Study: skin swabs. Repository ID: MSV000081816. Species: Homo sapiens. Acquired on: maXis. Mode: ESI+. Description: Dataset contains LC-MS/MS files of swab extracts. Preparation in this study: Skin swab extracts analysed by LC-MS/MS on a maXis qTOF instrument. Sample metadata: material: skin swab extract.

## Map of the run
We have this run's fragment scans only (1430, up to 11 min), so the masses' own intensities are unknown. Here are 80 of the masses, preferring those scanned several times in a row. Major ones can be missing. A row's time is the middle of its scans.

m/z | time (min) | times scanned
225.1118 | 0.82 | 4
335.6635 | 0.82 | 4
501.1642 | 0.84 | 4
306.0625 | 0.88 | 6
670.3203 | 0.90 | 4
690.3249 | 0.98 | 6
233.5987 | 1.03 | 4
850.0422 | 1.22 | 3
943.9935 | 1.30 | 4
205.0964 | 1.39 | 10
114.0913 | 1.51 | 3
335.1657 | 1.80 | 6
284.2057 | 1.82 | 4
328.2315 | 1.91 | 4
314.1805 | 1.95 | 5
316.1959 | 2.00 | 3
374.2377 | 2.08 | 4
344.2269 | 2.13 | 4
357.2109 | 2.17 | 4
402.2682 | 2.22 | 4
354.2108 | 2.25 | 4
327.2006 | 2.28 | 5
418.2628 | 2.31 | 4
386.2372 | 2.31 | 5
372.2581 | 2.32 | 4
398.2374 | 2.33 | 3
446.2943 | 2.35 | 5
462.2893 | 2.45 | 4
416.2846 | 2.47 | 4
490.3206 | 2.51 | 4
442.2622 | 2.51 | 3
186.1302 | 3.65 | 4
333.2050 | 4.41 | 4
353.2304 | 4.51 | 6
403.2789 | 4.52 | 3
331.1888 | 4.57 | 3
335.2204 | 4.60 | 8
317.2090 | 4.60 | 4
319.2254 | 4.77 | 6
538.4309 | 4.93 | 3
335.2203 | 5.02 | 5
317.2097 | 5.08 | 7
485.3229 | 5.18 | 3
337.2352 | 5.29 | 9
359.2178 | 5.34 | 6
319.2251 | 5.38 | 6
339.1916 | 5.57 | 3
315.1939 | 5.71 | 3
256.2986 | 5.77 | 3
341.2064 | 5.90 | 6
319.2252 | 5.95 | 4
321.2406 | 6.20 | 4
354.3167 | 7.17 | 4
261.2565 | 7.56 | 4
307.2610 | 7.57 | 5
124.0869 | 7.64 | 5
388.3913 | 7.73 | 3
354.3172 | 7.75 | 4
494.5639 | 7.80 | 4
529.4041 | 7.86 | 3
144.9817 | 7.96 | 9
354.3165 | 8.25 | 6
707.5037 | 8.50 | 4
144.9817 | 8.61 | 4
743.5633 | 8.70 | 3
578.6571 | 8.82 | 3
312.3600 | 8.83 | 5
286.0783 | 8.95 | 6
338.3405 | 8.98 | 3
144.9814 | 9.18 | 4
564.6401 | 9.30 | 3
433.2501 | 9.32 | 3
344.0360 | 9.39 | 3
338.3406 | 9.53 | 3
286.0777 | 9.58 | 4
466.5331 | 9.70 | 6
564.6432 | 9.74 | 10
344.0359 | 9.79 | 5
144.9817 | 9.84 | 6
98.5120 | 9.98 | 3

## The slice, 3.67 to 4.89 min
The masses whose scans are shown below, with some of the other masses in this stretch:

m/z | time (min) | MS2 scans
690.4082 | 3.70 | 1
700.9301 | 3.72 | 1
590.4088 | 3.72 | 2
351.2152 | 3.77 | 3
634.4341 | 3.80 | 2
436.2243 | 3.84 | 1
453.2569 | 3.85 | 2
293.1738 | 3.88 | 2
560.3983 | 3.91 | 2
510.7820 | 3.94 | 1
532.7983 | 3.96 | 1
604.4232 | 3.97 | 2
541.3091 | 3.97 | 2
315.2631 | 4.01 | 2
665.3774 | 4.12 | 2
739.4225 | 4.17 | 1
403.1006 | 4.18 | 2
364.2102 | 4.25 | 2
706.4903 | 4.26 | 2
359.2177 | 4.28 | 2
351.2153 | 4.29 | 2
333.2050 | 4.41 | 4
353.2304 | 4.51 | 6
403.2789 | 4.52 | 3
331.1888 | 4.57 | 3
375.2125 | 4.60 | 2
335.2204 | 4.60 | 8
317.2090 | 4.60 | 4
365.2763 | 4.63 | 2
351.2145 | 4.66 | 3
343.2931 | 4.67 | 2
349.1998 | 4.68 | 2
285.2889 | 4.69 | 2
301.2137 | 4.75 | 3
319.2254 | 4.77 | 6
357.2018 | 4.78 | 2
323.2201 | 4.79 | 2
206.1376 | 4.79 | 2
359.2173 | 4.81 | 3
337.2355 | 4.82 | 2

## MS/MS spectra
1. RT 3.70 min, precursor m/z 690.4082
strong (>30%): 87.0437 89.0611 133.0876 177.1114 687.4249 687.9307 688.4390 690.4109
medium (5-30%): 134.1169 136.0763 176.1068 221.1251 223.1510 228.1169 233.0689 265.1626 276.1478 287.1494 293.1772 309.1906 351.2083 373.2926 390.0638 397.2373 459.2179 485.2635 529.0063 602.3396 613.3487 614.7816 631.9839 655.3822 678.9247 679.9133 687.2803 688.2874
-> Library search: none. No formula scored well. Small ions: 134.1169 C6H16NO2+, 89.0611 C4H9O2+, 87.0437 C4H7O2+.

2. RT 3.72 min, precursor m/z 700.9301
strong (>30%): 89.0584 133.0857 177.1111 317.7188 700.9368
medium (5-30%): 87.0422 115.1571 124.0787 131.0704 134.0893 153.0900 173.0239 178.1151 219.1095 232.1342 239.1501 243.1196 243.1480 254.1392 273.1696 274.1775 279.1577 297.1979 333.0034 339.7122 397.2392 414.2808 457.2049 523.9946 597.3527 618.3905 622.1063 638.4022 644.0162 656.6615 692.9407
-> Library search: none. No formula scored well. Small ions: 89.0584 C4H9O2+, 87.0422 C4H7O2+.

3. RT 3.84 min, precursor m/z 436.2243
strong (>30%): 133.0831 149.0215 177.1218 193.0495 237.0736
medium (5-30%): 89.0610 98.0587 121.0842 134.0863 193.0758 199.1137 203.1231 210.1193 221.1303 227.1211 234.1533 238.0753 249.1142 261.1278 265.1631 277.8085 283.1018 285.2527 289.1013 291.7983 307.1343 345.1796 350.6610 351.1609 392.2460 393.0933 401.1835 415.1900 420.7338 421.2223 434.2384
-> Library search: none. No formula scored well. Precursor loses H2O + NH3 to 401.1835. Small ions: 121.0842 C5H13O3+, 89.0610 C4H9O2+.

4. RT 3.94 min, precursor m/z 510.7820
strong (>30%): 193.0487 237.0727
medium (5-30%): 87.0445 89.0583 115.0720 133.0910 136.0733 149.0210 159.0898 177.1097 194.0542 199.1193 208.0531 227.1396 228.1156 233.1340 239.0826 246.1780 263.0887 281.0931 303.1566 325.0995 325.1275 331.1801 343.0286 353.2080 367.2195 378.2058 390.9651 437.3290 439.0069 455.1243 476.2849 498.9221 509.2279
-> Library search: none. No formula scored well. Small ions: 89.0583 C4H9O2+, 87.0445 C4H7O2+.

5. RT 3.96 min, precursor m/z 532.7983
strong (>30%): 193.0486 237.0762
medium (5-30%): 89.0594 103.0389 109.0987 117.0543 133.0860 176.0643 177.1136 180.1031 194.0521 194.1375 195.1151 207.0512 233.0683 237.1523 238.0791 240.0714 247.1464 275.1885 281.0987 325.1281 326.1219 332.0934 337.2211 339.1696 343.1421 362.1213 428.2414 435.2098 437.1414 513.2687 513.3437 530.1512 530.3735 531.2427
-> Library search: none. No formula scored well. Small ions: 117.0543 C5H9O3+, 89.0594 C4H9O2+.

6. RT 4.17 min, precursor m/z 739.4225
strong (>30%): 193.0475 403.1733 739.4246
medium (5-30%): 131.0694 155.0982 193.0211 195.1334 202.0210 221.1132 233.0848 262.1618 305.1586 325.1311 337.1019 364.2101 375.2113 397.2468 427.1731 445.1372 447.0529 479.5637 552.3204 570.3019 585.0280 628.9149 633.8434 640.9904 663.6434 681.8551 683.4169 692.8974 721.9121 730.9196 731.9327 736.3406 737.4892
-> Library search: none. No formula scored well.

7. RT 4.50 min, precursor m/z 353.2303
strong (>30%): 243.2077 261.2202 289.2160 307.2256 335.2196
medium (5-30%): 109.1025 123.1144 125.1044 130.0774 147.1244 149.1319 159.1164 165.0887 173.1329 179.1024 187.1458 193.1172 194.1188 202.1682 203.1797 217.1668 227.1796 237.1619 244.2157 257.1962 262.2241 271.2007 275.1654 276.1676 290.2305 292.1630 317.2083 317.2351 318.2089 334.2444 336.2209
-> Likely formula C20H32O5 ([M+H]+, ion C20H33O5+).

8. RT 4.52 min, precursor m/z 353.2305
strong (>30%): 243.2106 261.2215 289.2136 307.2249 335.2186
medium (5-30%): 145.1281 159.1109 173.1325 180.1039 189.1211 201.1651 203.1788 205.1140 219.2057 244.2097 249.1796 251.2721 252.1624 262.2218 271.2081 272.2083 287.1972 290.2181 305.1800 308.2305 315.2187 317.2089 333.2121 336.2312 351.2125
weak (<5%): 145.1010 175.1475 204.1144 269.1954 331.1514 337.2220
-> Likely formula C20H32O5 ([M+H]+, ion C20H33O5+).

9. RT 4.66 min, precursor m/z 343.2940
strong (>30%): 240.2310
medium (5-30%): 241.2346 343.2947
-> Ion formula C19H39N2O3+; adduct and structure open.

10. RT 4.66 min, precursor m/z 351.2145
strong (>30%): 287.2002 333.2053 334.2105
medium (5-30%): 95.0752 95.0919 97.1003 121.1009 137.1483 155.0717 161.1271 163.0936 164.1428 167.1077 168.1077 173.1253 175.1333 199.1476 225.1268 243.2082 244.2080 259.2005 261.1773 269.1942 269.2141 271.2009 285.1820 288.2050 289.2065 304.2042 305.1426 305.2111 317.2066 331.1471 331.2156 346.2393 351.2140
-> Ion formula C20H31O5+; adduct and structure open.

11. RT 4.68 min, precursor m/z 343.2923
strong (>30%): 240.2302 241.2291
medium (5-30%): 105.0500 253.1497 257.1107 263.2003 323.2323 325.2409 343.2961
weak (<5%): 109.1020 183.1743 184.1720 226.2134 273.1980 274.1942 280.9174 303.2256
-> Ion formula C19H39N2O3+; adduct and structure open.

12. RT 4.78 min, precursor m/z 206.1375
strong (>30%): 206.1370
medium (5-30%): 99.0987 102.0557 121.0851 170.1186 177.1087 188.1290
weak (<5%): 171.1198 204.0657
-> Tentatively Dexpanthenol, CC(C)(CO)C(O)C(=O)NCCCO (C9H19NO4, [M+H]+).
Candidates for C9H19NO4 [M+H]+, with the chance of each:
  Dexpanthenol, CC(C)(CO)C(O)C(=O)NCCCO, p=53%
  not listed, p=47%

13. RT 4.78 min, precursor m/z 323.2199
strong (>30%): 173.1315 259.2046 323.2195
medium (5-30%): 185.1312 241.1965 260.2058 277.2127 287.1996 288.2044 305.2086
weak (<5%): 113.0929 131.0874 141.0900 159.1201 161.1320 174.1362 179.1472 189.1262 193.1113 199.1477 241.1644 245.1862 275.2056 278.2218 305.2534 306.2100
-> Ion formula C19H31O4+; adduct and structure open.

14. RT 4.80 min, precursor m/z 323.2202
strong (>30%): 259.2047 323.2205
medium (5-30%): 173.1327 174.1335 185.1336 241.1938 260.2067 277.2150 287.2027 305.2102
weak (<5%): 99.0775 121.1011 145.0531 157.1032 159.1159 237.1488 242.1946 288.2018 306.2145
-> Ion formula C19H31O4+; adduct and structure open.

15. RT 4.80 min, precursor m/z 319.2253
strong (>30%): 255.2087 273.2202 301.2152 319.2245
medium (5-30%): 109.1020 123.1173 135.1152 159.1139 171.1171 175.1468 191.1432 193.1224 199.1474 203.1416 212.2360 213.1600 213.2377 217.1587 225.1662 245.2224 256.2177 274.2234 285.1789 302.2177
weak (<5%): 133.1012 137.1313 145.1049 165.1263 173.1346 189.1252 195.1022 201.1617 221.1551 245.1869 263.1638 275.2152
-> Ion formula C20H31O3+; adduct and structure open.

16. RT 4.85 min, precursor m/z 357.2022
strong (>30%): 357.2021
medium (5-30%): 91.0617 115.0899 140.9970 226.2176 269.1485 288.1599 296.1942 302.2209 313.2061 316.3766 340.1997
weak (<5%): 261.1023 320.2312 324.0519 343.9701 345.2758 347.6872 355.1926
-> Ion formula C20H30NaO4+; adduct and structure open. This ion alone may not settle the call.

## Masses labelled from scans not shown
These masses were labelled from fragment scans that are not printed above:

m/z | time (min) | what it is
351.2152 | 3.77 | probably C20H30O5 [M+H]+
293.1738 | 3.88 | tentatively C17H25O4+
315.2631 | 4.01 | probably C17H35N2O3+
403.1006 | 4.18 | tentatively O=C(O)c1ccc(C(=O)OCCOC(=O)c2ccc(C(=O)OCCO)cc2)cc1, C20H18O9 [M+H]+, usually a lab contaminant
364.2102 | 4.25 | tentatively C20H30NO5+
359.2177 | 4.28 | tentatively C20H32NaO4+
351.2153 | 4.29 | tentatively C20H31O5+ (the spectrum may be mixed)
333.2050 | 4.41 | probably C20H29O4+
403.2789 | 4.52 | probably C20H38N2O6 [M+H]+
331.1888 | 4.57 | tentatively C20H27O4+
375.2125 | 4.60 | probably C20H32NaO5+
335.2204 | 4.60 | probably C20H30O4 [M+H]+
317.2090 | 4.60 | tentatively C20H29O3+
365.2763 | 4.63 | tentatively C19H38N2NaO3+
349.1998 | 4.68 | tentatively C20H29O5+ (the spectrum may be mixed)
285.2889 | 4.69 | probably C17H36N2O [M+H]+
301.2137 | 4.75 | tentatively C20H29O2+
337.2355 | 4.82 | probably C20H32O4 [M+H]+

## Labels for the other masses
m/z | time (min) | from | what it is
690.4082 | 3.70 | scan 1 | unknown
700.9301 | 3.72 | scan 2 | unknown
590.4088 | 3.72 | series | likely an ethoxylated polymer, in a series 44.026 Da apart in neutral mass
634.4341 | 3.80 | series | likely an ethoxylated polymer, in a series 44.026 Da apart in neutral mass
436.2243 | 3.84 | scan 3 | unknown
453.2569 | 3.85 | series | likely an ethoxylated polymer, in a series 44.026 Da apart in neutral mass
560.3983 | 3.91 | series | likely an ethoxylated polymer, in a series 44.026 Da apart in neutral mass
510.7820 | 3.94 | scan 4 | unknown
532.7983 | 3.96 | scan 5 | unknown
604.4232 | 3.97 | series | likely an ethoxylated polymer, in a series 44.026 Da apart in neutral mass
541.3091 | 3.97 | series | likely an ethoxylated polymer, in a series 44.026 Da apart in neutral mass
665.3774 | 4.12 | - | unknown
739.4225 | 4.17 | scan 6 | unknown
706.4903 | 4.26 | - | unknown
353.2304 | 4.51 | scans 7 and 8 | probably C20H32O5 [M+H]+
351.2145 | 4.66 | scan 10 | C20H31O5+
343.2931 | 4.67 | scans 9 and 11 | C19H39N2O3+
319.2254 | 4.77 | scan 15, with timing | probably [M+H-H2O]+ of the molecule that gives 337.2355 (C20H32O4)
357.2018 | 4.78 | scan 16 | probably C20H30NaO4+
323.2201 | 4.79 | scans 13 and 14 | C19H31O4+
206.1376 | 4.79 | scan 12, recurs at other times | tentatively Dexpanthenol, C9H19NO4 [M+H]+ (perhaps background, or a peak's tail)
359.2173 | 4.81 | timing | probably [M+Na]+ of the molecule that gives 337.2355 (C20H32O4)

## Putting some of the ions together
- At 4.82 min, 3 masses probably come from one molecule, C20H32O4: 337.2355 [M+H]+, 359.2173 [M+Na]+ and 319.2254 [M+H-H2O]+.